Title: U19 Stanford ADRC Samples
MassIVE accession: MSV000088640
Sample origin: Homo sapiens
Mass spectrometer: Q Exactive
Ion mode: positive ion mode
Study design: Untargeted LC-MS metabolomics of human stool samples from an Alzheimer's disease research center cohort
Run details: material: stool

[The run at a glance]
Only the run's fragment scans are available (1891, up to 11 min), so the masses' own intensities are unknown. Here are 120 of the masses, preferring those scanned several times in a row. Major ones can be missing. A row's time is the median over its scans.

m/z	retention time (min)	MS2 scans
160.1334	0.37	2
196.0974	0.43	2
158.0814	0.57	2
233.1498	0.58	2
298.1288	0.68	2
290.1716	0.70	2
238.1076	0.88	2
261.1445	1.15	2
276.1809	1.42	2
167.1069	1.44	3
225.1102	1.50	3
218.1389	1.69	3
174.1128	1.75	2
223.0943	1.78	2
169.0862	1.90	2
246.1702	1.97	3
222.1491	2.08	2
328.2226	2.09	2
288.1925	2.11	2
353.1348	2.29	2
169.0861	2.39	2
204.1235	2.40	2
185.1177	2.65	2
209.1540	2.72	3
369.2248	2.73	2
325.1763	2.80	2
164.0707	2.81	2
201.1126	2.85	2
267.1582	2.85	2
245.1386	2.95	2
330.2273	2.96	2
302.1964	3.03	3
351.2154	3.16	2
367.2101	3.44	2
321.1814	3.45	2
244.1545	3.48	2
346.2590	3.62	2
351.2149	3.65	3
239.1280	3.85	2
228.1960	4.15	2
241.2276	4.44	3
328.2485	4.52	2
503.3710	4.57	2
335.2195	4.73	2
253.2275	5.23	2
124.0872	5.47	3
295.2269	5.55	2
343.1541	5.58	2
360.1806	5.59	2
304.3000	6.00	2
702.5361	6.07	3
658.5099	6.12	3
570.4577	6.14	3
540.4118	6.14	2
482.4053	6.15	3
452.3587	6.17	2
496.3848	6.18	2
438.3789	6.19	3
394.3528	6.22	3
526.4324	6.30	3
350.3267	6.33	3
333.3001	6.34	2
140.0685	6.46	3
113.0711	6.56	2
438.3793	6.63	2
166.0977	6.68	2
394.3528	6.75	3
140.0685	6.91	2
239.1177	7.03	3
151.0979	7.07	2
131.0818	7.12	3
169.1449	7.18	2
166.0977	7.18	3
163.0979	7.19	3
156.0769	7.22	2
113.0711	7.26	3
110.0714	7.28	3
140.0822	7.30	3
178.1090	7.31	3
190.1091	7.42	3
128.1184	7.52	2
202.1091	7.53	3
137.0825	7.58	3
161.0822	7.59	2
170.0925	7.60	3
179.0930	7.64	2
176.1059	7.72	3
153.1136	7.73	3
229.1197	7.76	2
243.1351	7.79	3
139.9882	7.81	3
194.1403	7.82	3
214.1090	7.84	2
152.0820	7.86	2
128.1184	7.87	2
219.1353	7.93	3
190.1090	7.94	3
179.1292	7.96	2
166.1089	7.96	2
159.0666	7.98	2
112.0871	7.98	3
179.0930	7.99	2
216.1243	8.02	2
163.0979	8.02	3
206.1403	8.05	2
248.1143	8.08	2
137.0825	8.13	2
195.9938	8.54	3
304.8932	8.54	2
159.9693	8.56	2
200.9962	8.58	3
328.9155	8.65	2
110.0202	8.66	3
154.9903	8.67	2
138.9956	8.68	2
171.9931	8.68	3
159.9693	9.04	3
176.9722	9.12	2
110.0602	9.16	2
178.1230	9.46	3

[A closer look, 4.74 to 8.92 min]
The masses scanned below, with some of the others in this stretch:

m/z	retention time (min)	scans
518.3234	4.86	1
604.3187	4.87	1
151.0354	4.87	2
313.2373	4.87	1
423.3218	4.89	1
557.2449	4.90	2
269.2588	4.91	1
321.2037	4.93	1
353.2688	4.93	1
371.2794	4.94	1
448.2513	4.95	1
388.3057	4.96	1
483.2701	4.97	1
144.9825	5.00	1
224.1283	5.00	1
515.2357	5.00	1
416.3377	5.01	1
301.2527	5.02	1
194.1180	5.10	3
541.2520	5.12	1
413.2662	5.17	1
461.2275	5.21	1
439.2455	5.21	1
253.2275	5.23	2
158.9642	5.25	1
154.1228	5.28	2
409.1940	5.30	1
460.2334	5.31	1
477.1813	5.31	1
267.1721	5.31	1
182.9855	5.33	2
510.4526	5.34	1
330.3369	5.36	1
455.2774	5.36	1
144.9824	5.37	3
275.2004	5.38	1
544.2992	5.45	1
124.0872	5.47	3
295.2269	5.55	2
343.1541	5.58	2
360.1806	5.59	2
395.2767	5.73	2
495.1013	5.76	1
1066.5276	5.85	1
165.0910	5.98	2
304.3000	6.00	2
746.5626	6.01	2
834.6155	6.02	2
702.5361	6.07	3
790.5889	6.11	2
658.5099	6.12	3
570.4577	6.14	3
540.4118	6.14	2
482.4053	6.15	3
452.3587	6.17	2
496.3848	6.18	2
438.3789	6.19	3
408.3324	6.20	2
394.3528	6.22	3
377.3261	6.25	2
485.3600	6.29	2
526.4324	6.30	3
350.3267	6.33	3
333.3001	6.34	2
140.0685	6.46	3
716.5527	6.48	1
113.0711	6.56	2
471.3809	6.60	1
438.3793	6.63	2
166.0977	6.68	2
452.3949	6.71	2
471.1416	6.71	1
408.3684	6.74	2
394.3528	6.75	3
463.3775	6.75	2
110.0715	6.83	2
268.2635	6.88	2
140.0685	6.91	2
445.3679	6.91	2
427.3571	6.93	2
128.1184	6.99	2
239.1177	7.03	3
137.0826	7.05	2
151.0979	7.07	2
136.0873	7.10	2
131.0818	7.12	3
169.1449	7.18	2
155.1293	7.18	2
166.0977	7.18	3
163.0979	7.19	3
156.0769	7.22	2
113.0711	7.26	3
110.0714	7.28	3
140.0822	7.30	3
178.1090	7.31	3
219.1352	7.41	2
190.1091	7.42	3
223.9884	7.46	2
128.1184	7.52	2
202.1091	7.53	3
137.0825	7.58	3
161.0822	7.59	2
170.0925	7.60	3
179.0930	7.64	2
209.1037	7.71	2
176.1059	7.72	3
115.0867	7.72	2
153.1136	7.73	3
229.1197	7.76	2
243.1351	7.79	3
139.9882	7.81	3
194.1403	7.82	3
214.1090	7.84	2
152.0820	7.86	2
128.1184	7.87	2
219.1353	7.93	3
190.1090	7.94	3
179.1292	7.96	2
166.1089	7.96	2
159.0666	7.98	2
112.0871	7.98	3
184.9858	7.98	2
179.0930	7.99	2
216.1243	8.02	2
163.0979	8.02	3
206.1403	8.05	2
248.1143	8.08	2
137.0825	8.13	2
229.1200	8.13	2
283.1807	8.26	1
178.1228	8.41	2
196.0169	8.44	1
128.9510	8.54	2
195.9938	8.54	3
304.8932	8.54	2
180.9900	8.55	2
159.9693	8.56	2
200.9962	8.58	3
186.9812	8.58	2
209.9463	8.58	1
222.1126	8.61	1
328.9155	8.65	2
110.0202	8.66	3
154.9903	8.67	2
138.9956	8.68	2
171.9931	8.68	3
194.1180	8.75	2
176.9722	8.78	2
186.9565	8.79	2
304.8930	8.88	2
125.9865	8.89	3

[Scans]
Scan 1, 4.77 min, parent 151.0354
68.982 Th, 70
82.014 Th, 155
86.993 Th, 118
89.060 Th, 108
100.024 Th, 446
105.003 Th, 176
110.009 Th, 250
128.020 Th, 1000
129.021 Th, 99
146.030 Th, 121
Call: Likely magnesium adduct ion: MgC5H7N2O2+. Estimated probability 0.79.

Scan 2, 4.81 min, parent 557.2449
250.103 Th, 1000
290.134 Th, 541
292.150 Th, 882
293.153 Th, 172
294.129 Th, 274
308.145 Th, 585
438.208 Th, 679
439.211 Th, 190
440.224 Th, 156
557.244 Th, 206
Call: C33H34FN2O5+; most likely C33H33FN2O5 as [M+H]+. No structure assigned. Estimated probability 0.94.
Peak assignments: 557.244 precursor; 292.150 C20H19FN+; 290.134 C20H17FN+; 250.103 C17H13FN+
Candidates for C33H33FN2O5 [M+H]+, with the chance of each: CC(C)c1c(OC(=O)Nc2ccccc2)c(-c2ccccc2)c(-c2ccc(F)cc2)n1CCC1CC(O)CC(=O)O1: 0.17; CC(C)c1c(C(=O)Nc2ccccc2)c(-c2ccccc2)c(-c2ccc(F)cc2)n1CCC(O)CC(=O)CC(=O)O: 0.07; something else: 0.76

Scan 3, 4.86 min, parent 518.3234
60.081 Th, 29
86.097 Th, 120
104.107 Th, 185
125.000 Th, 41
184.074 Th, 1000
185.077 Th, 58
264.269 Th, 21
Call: lysophosphatidylcholine; LPC 18:3; C26H48NO7P; [M+H]+.
Peak assignments: 184.074 C5H15NO4P+; 125.000 C2H6O4P+; 104.107 C5H14NO+; 86.097 C5H12N+

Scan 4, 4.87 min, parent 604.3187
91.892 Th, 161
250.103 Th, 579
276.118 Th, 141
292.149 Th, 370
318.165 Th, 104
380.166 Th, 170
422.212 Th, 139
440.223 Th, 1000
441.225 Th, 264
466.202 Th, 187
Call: C35H43FN3O5+; most likely C35H39FN2O5 as [M+NH4]+. No structure assigned. Estimated probability 0.88.
Peak assignments: 466.202 C27H29FNO5+; 318.165 C22H21FN+; 292.149 C20H19FN+; 276.118 C19H15FN+; 250.103 C17H13FN+
Candidates for C35H39FN2O5 [M+NH4]+, with the chance of each: CCOC(=O)CC(O)CC(O)CCn1c(-c2ccc(F)cc2)c(-c2ccccc2)c(C(=O)Nc2ccccc2)c1C(C)C: 0.13; something else: 0.87

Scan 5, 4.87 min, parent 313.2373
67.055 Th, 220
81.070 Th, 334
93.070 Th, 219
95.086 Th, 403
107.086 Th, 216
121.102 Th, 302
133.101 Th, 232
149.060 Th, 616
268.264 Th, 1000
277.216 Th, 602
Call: C18H33O4+; most likely C18H32O4 as [M+H]+. No structure assigned. Estimated probability 0.85.
Peak assignments: 277.216 C18H29O2+; 149.060 C9H9O2+; 133.101 C10H13+; 121.102 C9H13+; 107.086 C8H11+; 95.086 C7H11+; 93.070 C7H9+; 81.070 C6H9+; 67.055 C5H7+

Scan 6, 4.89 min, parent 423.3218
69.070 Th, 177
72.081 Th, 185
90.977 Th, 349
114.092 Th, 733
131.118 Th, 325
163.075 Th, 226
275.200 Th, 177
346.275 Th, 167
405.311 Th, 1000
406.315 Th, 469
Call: Composition C24H43N2O4+; not identified further. Estimated probability 0.92.
Peak assignments: 405.311 C24H41N2O3+; 346.275 C22H36NO2+; 275.200 C18H27O2+; 163.075 C10H11O2+; 131.118 C6H15N2O+; 114.092 C6H12NO+; 72.081 C4H10N+; 69.070 C5H9+

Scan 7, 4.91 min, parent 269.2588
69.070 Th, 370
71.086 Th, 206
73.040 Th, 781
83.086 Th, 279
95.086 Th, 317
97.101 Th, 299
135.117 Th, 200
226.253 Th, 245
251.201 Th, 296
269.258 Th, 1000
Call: C16H33N2O+; most likely C16H32N2O as [M+H]+. No structure assigned. Estimated probability 0.76.
Peak assignments: 269.258 precursor; 226.253 C15H32N+; 135.117 C10H15+; 97.101 C7H13+; 95.086 C7H11+; 83.086 C6H11+; 73.040 C2H5N2O+; 71.086 C5H11+; 69.070 C5H9+

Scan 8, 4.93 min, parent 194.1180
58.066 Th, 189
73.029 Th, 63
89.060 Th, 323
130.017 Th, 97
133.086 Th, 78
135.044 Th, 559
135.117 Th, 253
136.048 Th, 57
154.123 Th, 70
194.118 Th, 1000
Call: Tentative composition C11H16NO2+. Estimated probability 0.80.
Peak assignments: 194.118 precursor; 135.117 C10H15+; 135.044 C8H7O2+; 73.029 C3H5O2+; 58.066 C3H8N+

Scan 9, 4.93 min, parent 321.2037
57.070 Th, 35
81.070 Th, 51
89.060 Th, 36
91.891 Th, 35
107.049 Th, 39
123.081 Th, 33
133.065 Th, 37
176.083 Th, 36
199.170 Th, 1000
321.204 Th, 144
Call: C17H30NaO4+; most likely C17H30O4 as [M+Na]+. No structure assigned. This ion alone may not settle the call. Estimated probability 0.89.
Peak assignments: 321.204 precursor; 199.170 C12H23O2+; 81.070 C6H9+

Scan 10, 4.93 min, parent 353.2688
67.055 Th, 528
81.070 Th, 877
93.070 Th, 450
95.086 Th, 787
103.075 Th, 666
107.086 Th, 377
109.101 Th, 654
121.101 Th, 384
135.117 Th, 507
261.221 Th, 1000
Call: Composition C21H37O4+; not identified further. Estimated probability 1.00.
Peak assignments: 261.221 C18H29O+; 135.117 C10H15+; 121.101 C9H13+; 109.101 C8H13+; 107.086 C8H11+; 103.075 C5H11O2+; 95.086 C7H11+; 93.070 C7H9+; 81.070 C6H9+; 67.055 C5H7+

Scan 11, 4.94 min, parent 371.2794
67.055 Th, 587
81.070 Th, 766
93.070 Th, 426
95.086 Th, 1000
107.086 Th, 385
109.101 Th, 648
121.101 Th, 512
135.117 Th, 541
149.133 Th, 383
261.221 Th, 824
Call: Composition C21H39O5+; not identified further. Estimated probability 0.99.
Peak assignments: 261.221 C18H29O+; 149.133 C11H17+; 135.117 C10H15+; 121.101 C9H13+; 109.101 C8H13+; 107.086 C8H11+; 95.086 C7H11+; 93.070 C7H9+; 81.070 C6H9+; 67.055 C5H7+

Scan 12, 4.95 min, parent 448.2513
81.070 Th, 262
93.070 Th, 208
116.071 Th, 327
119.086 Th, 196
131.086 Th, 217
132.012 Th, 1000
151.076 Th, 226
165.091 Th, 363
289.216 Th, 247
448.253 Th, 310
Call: Ranked ion formulas (unconfirmed): C25H38NO4S+, score 0.78. The first would be C25H37NO4S as [M+H]+. If C25H38NO4S+: assigned ions: 289.216 C19H29O2+, 165.091 C10H13O2+, 151.076 C9H11O2+, 132.012 C4H6NO2S+, 131.086 C10H11+, 119.086 C9H11+, 116.071 C5H10NO2+, 93.070 C7H9+, 81.070 C6H9+.

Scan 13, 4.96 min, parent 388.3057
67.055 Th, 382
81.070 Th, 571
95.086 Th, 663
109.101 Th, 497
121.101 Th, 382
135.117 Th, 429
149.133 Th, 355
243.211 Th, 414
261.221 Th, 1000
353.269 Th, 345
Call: C21H42NO5+; most likely C21H38O5 as [M+NH4]+. No structure assigned. Estimated probability 0.95.
Peak assignments: 353.269 C21H37O4+; 261.221 C18H29O+; 243.211 C18H27+; 149.133 C11H17+; 135.117 C10H15+; 121.101 C9H13+; 109.101 C8H13+; 95.086 C7H11+; 81.070 C6H9+; 67.055 C5H7+

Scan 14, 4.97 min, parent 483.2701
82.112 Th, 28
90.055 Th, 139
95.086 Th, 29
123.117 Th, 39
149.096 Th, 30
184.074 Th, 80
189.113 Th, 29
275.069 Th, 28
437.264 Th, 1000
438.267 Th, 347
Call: Losses from the precursor: CH2O2 to 437.264. Fragments with one fitting formula: 90.055 C3H8NO2+.

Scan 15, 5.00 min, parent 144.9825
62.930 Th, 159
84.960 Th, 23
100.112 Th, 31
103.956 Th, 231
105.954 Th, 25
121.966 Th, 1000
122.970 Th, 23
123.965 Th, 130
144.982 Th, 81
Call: Likely inorganic or metal-containing ion. Estimated probability 0.80.

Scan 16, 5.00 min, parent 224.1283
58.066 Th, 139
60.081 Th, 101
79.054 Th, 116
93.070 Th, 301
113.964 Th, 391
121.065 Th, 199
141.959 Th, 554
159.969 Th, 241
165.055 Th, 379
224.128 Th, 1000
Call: Composition C12H18NO3+; not identified further.

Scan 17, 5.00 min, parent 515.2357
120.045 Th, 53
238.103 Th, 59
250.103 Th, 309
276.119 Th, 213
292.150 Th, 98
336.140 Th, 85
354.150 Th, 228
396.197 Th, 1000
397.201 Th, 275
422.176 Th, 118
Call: Likely CC(C)c1c(C(=O)Nc2ccccc2)c(-c2ccccc2)c(-c2ccc(F)cc2)n1CCC(O)CC(=O)O (C31H31FN2O4, [M+H]+). Estimated probability 0.71.
Peak assignments: 292.150 C20H19FN+; 276.119 C19H15FN+; 250.103 C17H13FN+; 238.103 C16H13FN+; 120.045 C7H6NO+ from *C(=O)Nc1ccccc1
Candidates for C31H31FN2O4 [M+H]+, with the chance of each: CC(C)c1c(C(=O)Nc2ccccc2)c(-c2ccccc2)c(-c2ccc(F)cc2)n1CCC(O)CC(=O)O: 0.71; something else: 0.29

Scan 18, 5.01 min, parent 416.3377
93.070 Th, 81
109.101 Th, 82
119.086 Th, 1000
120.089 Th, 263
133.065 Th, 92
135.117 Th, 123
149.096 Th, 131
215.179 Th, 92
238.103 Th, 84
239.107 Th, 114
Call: Tentative composition C23H46NO5+. Estimated probability 0.63.
Peak assignments: 215.179 C16H23+; 149.096 C10H13O+; 135.117 C10H15+; 133.065 C9H9O+; 119.086 C9H11+; 109.101 C8H13+; 93.070 C7H9+

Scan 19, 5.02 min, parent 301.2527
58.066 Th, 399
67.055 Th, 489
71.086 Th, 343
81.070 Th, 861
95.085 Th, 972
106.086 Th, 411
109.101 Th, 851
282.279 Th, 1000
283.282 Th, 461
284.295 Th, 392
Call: Fragments with one fitting formula: 109.101 C8H13+, 95.085 C7H11+, 81.070 C6H9+, 71.086 C5H11+, 67.055 C5H7+, 58.066 C3H8N+.

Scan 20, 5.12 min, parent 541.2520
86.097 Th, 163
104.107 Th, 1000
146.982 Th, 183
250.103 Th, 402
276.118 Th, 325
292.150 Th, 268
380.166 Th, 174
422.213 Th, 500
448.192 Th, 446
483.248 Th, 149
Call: Likely atorvastatin lactone, CC(C)c1c(C(=O)Nc2ccccc2)c(-c2ccccc2)c(-c2ccc(F)cc2)n1CCC1CC(O)CC(=O)O1 (C33H33FN2O4, [M+H]+). Estimated probability 0.74.
Peak assignments: 292.150 C20H19FN+; 276.118 C19H15FN+; 250.103 C17H13FN+; 104.107 C5H14NO+; 86.097 C5H12N+
Candidates for C33H33FN2O4 [M+H]+, with the chance of each: atorvastatin lactone, CC(C)c1c(C(=O)Nc2ccccc2)c(-c2ccccc2)c(-c2ccc(F)cc2)n1CCC1CC(O)CC(=O)O1: 0.74; CC(C)c1c(C(=O)Nc2ccccc2)c(-c2ccccc2)c(-c2ccc(F)cc2)n1CCC(O)CC=CC(=O)O: 0.09; something else: 0.17

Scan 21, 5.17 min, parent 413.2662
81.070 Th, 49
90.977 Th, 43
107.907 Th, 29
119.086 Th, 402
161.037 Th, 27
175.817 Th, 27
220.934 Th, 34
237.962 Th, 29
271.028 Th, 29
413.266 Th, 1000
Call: Tentatively 7alpha-hydroxy-3-oxo-5beta-cholan-24-oate, CC(CCC(=O)O)C1CCC2C3C(O)CC4CC(=O)CCC4(C)C3CCC12C or a related isomer (C24H38O4, [M+Na]+). A better scan would help confirm this. Estimated probability 0.53.
Peak assignments: 413.266 precursor; 119.086 C9H11+; 81.070 C6H9+
Candidates for C24H38O4 [M+Na]+, with the chance of each: 7alpha-hydroxy-3-oxo-5beta-cholan-24-oate, CC(CCC(=O)O)C1CCC2C3C(O)CC4CC(=O)CCC4(C)C3CCC12C: 0.19; CC(CCC(=O)O)C1CCC2C3CC(=O)C4CC(O)CCC4(C)C3CCC12C: 0.12; Apocholic acid, CC(CCC(=O)O)C1CCC2=C3CCC4CC(O)CCC4(C)C3CC(O)C21C: 0.10; 3beta-Hydroxy-11-oxo-5beta-cholan-24-oic Acid, CC(CCC(=O)O)C1CCC2C3CCC4CC(O)CCC4(C)C3C(=O)CC12C: 0.05; something else: 0.54

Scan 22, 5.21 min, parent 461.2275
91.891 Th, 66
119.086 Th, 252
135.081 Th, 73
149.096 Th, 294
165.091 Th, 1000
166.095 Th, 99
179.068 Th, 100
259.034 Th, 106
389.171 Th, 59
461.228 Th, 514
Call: C20H39NaO8P+; most likely C20H39O8P as [M+Na]+. No structure assigned. This ion alone may not settle the call. Estimated probability 0.71.
Peak assignments: 461.228 precursor; 389.171 C16H31NaO7P+; 259.034 C8H13NaO6P+; 179.068 C8H12NaO3+; 165.091 C10H13O2+; 149.096 C10H13O+; 135.081 C9H11O+; 119.086 C9H11+

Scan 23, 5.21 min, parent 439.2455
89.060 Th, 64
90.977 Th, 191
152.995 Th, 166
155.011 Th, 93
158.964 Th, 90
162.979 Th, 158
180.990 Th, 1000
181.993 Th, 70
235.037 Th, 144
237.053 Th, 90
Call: Comes out with scan 22, and the two masses fit one molecule, C20H39O8P, as [M+Na]+ there and [M+H]+ here. So this ion is probably C20H40O8P+.
Peak assignments: 237.053 C8H14O6P+; 235.037 C8H12O6P+; 180.990 C4H6O6P+; 162.979 C4H4O5P+; 155.011 C3H8O5P+; 152.995 C3H6O5P+; 89.060 C4H9O2+
Candidates for C20H39O8P [M+H]+, with the chance of each: CCCCOC(=O)C(CC(=O)OCCCCO)P(=O)(OCCCC)OCCCC (in silico): 0.13; CCCCOC(=O)CC(C(=O)OCCCC)P(=O)(OCCCC)OCCC(C)O (in silico): 0.03; something else: 0.84

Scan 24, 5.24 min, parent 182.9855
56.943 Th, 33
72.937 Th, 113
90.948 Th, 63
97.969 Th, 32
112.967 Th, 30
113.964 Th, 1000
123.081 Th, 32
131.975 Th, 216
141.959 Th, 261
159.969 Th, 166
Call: Likely inorganic or metal-containing ion. Estimated probability 0.80.

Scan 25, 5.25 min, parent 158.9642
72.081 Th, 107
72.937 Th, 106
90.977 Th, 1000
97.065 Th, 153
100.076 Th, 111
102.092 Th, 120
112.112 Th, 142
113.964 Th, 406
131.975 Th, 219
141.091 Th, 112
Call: Likely salt cluster ion. A better scan would help confirm this. Estimated probability 0.78.

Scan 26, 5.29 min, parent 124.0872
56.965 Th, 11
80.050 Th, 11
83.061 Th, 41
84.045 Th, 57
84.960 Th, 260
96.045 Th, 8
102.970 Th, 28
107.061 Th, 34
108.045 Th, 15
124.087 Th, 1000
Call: Tentative composition C6H10N3+. Possibly formed in the source.

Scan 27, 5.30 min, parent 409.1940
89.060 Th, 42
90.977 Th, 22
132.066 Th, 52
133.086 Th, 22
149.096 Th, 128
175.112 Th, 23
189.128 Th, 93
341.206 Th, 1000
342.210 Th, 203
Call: Fragments with one fitting formula: 149.096 C10H13O+, 132.066 C5H10NO3+. Ranked ion formulas (unconfirmed): C24H29N2O2S+, score 0.10; C18H30N2NaO7+, score 0.08.

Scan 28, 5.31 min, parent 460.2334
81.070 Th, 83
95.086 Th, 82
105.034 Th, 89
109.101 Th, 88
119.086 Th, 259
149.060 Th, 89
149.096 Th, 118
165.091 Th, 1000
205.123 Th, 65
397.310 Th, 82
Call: C25H34NO7+; most likely C25H30O7 as [M+NH4]+. No structure assigned. Estimated probability 0.77.
Peak assignments: 205.123 C13H17O2+; 165.091 C10H13O2+; 149.096 C10H13O+; 149.060 C9H9O2+; 119.086 C9H11+; 109.101 C8H13+; 105.034 C7H5O+; 95.086 C7H11+; 81.070 C6H9+

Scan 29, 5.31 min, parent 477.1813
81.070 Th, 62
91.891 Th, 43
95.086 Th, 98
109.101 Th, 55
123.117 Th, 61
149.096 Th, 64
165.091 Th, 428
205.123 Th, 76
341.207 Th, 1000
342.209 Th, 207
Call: Fragments with one fitting formula: 149.096 C10H13O+, 123.117 C9H15+, 109.101 C8H13+, 95.086 C7H11+, 81.070 C6H9+.

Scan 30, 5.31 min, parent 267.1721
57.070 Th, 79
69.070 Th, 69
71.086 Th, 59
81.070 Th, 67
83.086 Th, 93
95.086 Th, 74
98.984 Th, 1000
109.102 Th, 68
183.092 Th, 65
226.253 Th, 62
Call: C12H28O4P+; most likely C12H27O4P as [M+H]+. No structure assigned. A better scan would help confirm this. Estimated probability 0.77.
Peak assignments: 109.102 C8H13+; 98.984 H4O4P+; 95.086 C7H11+; 83.086 C6H11+; 81.070 C6H9+; 71.086 C5H11+; 69.070 C5H9+; 57.070 C4H9+
Candidates for C12H27O4P [M+H]+, with the chance of each: Tributyl phosphate, CCCCOP(=O)(OCCCC)OCCCC: 0.14; 2-ethylhexyl 2-methylpropyl hydrogen phosphate, CCCCC(CC)COP(=O)(O)OCC(C)C: 0.06; butyl 2-ethylhexyl hydrogen phosphate, CCCCOP(=O)(O)OCC(CC)CCCC: 0.03; something else: 0.77

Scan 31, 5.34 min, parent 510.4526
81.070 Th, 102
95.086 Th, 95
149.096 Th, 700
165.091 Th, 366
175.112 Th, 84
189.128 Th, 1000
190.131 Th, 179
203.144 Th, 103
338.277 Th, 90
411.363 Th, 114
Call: Ranked ion formulas (unconfirmed): C31H60NO4+, score 0.68. If C31H60NO4+: fragment formulas: 411.363 C29H47O+, 203.144 C14H19O+, 189.128 C13H17O+, 175.112 C12H15O+, 165.091 C10H13O2+, 149.096 C10H13O+, 95.086 C7H11+, 81.070 C6H9+.

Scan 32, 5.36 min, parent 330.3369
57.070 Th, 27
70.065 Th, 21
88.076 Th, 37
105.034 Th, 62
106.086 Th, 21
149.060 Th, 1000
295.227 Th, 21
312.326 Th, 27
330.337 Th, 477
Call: C20H44NO2+; most likely C20H40O2 as [M+NH4]+. No structure assigned.

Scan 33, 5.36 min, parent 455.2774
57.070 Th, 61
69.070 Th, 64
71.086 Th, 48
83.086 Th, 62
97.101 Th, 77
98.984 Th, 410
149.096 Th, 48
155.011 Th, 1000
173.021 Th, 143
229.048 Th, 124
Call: A weak lead: LPG O-15:1, C21H43O8P, [M+H]+. Estimated probability 0.50.
Peak assignments: 229.048 C6H14O7P+; 173.021 C3H10O6P+; 155.011 C3H8O5P+; 149.096 C10H13O+; 98.984 H4O4P+; 97.101 C7H13+; 83.086 C6H11+; 71.086 C5H11+; 69.070 C5H9+; 57.070 C4H9+

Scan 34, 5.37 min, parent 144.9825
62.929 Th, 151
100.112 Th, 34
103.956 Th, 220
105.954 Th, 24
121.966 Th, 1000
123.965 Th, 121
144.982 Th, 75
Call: Likely inorganic or metal-containing ion. Estimated probability 0.80.

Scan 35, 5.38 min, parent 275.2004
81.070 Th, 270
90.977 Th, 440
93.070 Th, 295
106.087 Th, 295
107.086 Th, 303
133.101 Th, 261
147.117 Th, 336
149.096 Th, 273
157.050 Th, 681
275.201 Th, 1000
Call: Tentative composition C18H27O2+. Estimated probability 0.79.
Peak assignments: 275.201 precursor; 149.096 C10H13O+; 147.117 C11H15+; 133.101 C10H13+; 107.086 C8H11+; 93.070 C7H9+; 81.070 C6H9+

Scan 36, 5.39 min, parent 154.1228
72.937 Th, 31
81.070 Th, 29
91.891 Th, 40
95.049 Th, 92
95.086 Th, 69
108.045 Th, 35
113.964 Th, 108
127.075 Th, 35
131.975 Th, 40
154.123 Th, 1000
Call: Composition C9H16NO+; not identified further.

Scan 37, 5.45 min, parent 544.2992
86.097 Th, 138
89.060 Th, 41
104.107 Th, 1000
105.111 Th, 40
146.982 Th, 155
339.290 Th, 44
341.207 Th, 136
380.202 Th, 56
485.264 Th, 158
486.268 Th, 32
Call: Fragments with one fitting formula: 104.107 C5H14NO+, 86.097 C5H12N+. Possible markers: 104.107 (choline).

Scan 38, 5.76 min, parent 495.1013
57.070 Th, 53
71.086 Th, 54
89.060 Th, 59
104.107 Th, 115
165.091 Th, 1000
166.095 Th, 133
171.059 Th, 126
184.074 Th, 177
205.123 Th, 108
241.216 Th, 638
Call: Fragments with one fitting formula: 104.107 C5H14NO+, 89.060 C4H9O2+, 71.086 C5H11+, 57.070 C4H9+.

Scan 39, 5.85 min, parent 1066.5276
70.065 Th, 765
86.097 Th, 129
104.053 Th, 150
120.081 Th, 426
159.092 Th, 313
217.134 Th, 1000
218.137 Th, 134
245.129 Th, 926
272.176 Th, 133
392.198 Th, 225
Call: Fragments with one fitting formula: 159.092 C10H11N2+, 120.081 C8H10N+, 86.097 C5H12N+, 70.065 C4H8N+. Possible markers: 159.092 (tryptophan immonium), 120.081 (phenylalanine immonium), 70.065 (proline immonium).

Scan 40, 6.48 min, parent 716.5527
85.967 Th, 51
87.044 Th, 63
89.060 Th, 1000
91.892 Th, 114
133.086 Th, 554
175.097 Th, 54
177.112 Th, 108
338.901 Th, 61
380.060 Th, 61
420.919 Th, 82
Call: C36H78NO12+; most likely C36H74O12 as [M+NH4]+. No structure assigned. Estimated probability 0.74.
Peak assignments: 177.112 C8H17O4+; 175.097 C8H15O4+; 133.086 C6H13O3+; 89.060 C4H9O2+; 87.044 C4H7O2+
Candidates for C36H74O12 [M+NH4]+, with the chance of each: CCCCCCCCCCCCCCOCCOCCOCCOCCOCCOCCOCCOCCOCCOCCOCCO: 0.46; something else: 0.54

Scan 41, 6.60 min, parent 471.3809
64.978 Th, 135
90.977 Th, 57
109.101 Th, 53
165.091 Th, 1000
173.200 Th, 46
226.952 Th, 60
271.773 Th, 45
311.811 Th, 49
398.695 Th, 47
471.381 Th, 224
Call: Fragments with one fitting formula: 109.101 C8H13+. Ranked ion formulas (unconfirmed): C26H51N2O5+, score 0.10.

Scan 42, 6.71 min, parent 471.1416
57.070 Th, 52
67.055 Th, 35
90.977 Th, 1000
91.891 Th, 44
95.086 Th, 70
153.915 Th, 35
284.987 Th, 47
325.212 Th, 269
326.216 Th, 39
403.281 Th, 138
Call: Fragments with one fitting formula: 95.086 C7H11+, 57.070 C4H9+.

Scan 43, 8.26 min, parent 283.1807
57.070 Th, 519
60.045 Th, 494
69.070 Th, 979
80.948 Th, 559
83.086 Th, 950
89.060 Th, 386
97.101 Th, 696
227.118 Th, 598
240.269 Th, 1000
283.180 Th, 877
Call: Losses from the precursor: C4H8 to 227.118. Fragments with one fitting formula: 97.101 C7H13+, 83.086 C6H11+, 69.070 C5H9+, 60.045 C2H6NO+, 57.070 C4H9+.

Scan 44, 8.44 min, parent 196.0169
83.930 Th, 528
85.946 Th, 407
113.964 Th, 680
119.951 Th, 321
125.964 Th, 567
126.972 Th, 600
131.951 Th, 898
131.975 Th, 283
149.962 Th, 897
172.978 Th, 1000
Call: Likely inorganic or metal-containing ion. Estimated probability 0.80.

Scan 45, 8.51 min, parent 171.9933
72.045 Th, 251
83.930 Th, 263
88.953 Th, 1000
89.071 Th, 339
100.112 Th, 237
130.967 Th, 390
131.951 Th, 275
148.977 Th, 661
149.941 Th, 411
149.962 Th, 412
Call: Likely inorganic or metal-containing ion. Estimated probability 0.80.

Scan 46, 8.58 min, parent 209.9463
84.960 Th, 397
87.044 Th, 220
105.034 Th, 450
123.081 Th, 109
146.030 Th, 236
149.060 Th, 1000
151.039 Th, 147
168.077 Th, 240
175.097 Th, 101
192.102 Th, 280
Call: Unknown.

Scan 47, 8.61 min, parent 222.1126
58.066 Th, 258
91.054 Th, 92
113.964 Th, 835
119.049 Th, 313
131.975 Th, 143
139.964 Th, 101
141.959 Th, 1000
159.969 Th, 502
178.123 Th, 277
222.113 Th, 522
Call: Tentative composition C12H16NO3+. Much of the strong signal is not assigned to this ion.

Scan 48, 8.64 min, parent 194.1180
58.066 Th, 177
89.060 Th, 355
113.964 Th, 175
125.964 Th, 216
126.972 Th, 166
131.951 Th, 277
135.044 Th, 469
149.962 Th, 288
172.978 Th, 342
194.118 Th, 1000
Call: Tentative composition C11H16NO2+. A better scan would help confirm this. Much of the strong signal is not assigned to this ion.

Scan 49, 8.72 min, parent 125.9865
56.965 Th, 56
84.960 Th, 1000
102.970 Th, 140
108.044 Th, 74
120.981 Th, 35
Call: Likely calcium adduct ion: CaC3H4NO2+. Estimated probability 0.65.

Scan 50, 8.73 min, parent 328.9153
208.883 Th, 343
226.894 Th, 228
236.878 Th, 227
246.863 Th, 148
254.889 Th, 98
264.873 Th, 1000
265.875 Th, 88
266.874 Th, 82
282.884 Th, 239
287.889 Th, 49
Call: Likely inorganic or metal-containing ion. Estimated probability 0.80.

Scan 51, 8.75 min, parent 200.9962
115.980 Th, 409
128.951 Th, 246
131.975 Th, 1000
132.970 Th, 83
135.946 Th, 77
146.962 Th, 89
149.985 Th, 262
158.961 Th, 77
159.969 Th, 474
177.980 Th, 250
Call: Likely inorganic or metal-containing ion. Estimated probability 0.80.

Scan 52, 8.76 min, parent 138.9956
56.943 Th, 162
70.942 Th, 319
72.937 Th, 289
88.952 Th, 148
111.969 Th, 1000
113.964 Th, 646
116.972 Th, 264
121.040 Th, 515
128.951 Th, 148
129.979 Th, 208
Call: Likely inorganic or metal-containing ion. Estimated probability 0.80.

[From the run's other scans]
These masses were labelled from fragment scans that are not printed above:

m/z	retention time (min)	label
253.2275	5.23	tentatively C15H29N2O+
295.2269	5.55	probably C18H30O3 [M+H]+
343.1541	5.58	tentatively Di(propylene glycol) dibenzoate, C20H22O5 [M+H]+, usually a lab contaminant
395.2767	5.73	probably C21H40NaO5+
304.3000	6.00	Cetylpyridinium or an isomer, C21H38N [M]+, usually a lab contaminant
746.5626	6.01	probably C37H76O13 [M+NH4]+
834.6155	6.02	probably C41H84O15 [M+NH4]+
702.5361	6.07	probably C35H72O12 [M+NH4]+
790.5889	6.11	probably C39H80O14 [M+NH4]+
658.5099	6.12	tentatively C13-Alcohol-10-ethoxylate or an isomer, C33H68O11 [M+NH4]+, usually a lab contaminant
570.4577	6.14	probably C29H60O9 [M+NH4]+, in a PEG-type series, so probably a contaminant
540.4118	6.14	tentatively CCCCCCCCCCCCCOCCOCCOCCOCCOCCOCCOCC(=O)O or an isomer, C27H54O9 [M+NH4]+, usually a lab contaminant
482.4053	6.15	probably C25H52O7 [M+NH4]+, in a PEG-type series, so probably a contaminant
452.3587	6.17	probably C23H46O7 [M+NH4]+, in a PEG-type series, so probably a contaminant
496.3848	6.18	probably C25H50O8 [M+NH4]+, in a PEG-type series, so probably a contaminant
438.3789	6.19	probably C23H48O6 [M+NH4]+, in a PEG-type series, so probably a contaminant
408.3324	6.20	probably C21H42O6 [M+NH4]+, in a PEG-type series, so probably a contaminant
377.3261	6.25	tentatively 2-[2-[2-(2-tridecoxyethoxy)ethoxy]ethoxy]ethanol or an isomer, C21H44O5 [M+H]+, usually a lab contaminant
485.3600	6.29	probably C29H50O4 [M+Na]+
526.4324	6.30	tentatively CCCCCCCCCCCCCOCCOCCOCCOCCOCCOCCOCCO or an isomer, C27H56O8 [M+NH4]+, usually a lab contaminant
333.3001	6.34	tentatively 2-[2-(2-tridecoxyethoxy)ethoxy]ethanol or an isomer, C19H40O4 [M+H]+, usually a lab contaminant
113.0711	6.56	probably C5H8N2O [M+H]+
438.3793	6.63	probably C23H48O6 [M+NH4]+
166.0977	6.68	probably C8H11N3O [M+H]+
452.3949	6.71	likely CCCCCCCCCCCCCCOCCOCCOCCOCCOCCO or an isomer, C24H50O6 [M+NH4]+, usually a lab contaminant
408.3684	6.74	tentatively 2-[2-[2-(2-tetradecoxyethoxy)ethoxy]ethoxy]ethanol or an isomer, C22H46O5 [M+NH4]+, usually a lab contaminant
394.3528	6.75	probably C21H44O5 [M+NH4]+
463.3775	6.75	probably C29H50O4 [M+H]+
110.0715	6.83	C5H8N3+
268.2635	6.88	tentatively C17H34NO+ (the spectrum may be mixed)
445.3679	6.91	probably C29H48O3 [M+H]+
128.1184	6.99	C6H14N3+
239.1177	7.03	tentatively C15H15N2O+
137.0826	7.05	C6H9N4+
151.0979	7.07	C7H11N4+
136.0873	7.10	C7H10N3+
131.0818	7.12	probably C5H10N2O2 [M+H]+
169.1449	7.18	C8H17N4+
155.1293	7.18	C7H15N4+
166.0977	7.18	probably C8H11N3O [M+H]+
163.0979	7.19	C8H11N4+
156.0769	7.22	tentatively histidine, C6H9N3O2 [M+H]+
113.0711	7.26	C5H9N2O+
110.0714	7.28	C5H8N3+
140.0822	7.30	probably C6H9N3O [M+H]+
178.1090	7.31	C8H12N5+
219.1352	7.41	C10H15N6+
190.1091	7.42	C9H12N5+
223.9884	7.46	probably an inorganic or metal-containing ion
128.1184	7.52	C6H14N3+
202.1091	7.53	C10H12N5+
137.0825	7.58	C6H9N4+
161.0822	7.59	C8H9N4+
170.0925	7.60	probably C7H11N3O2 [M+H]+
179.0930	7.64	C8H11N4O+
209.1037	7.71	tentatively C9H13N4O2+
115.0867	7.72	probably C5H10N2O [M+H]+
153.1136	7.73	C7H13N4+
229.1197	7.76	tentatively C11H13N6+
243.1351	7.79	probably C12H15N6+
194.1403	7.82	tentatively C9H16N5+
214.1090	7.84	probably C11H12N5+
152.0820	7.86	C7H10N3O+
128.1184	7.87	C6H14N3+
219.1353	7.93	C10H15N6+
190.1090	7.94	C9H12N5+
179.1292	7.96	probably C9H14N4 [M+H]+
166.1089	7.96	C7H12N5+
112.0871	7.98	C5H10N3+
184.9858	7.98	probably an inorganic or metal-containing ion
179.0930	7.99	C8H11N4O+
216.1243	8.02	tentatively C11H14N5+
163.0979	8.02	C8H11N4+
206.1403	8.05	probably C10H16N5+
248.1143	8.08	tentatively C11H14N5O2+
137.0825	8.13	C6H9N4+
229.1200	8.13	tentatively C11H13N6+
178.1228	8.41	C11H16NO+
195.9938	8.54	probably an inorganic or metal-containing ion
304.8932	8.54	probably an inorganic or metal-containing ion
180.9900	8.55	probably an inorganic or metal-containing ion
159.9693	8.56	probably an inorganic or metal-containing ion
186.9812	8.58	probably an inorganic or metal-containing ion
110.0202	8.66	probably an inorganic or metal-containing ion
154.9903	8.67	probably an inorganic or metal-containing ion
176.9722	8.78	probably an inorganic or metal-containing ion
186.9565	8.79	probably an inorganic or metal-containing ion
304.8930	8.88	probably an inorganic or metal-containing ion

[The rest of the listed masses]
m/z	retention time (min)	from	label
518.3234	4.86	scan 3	LPC 18:3, C26H48NO7P [M+H]+
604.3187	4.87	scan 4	probably C35H39FN2O5 [M+NH4]+
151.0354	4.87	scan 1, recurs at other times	probably a magnesium adduct ion (perhaps background, or a peak's tail)
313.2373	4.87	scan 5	probably C18H32O4 [M+H]+
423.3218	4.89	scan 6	C24H43N2O4+
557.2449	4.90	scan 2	probably C33H33FN2O5 [M+H]+
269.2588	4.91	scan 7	probably C16H32N2O [M+H]+
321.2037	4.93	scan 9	probably C17H30O4 [M+Na]+
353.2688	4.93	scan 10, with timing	probably [M+H-H2O]+ of the molecule that gives 388.3057 (C21H38O5)
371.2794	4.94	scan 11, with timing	probably [M+H]+ of the molecule that gives 388.3057 (C21H38O5)
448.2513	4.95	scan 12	no label
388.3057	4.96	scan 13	probably C21H38O5 [M+NH4]+
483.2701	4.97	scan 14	no label
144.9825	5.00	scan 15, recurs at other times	probably an inorganic or metal-containing ion (perhaps background, or a peak's tail)
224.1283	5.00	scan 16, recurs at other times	probably C12H18NO3+ (perhaps background, or a peak's tail)
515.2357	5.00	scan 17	likely CC(C)c1c(C(=O)Nc2ccccc2)c(-c2ccccc2)c(-c2ccc(F)cc2)n1CCC(O)CC(=O)O, C31H31FN2O4 [M+H]+
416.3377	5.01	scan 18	tentatively C23H46NO5+
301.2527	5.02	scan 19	no label
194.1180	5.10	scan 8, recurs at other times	tentatively C11H16NO2+ (perhaps background, or a peak's tail)
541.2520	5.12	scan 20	likely atorvastatin lactone, C33H33FN2O4 [M+H]+
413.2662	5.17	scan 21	tentatively 7alpha-hydroxy-3-oxo-5beta-cholan-24-oate or an isomer, C24H38O4 [M+Na]+
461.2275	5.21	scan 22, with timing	probably [M+Na]+ of the molecule that gives 439.2455 (C20H39O8P)
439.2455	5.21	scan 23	probably C20H39O8P [M+H]+
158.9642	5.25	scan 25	probably a salt cluster ion
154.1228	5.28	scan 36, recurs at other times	probably C9H16NO+ (perhaps background, or a peak's tail)
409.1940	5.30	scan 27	no label
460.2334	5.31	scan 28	probably C25H30O7 [M+NH4]+
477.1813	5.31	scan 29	no label
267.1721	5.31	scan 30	probably C12H27O4P [M+H]+
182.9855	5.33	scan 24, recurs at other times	probably an inorganic or metal-containing ion (perhaps background, or a peak's tail)
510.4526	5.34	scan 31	no label
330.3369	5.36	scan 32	probably C20H40O2 [M+NH4]+
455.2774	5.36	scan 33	tentatively LPG O-15:1, C21H43O8P [M+H]+
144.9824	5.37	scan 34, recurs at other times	probably an inorganic or metal-containing ion (perhaps background, or a peak's tail)
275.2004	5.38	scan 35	tentatively C18H27O2+
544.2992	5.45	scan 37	no label
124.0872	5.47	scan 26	tentatively C6H10N3+
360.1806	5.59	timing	probably [M+NH4]+ of the molecule that gives 343.1541 (tentatively Di(propylene glycol) dibenzoate), usually a lab contaminant
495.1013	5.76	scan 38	no label
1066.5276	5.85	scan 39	no label
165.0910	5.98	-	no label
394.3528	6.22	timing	probably [M+NH4]+ of the molecule that gives 377.3261 (C21H44O5), usually a lab contaminant
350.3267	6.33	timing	probably [M+NH4]+ of the molecule that gives 333.3001 (tentatively 2-[2-(2-tridecoxyethoxy)ethoxy]ethanol or an isomer), usually a lab contaminant
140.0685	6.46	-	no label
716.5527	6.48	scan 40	probably C36H74O12 [M+NH4]+
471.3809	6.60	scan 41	no label
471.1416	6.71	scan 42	no label
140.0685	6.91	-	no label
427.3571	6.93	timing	probably [M+H-H2O]+ of the molecule that gives 445.3679 (C29H48O3)
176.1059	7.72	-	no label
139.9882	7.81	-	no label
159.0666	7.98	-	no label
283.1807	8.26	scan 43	no label
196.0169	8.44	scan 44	probably an inorganic or metal-containing ion
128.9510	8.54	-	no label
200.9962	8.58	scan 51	probably an inorganic or metal-containing ion
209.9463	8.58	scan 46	no label
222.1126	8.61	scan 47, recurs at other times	tentatively C12H16NO3+ (the spectrum may be mixed) (perhaps background, or a peak's tail)
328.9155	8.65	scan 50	probably an inorganic or metal-containing ion
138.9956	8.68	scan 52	probably an inorganic or metal-containing ion
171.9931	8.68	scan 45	probably an inorganic or metal-containing ion
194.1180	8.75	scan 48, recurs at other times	tentatively C11H16NO2+ (the spectrum may be mixed) (perhaps background, or a peak's tail)
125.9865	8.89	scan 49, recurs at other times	probably a calcium adduct ion (perhaps background, or a peak's tail)

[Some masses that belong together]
- At 4.96 min, 3 masses probably come from one molecule, C21H38O5: 388.3057 [M+NH4]+, 371.2794 [M+H]+ and 353.2688 [M+H-H2O]+.
- At 5.21 min, 2 masses probably come from one molecule, C20H39O8P: 439.2455 [M+H]+ and 461.2275 [M+Na]+.
- At 5.58 min, 2 masses probably come from one molecule, tentatively Di(propylene glycol) dibenzoate (C20H22O5), usually a lab contaminant: 343.1541 [M+H]+ and 360.1806 [M+NH4]+.
- At 6.25 min, 2 masses probably come from one molecule, tentatively 2-[2-[2-(2-tridecoxyethoxy)ethoxy]ethoxy]ethanol or an isomer (C21H44O5), usually a lab contaminant: 377.3261 [M+H]+ and 394.3528 [M+NH4]+.
- At 6.34 min, 2 masses probably come from one molecule, tentatively 2-[2-(2-tridecoxyethoxy)ethoxy]ethanol or an isomer (C19H40O4), usually a lab contaminant: 333.3001 [M+H]+ and 350.3267 [M+NH4]+.
- At 6.91 min, 2 masses probably come from one molecule, C29H48O3: 445.3679 [M+H]+ and 427.3571 [M+H-H2O]+.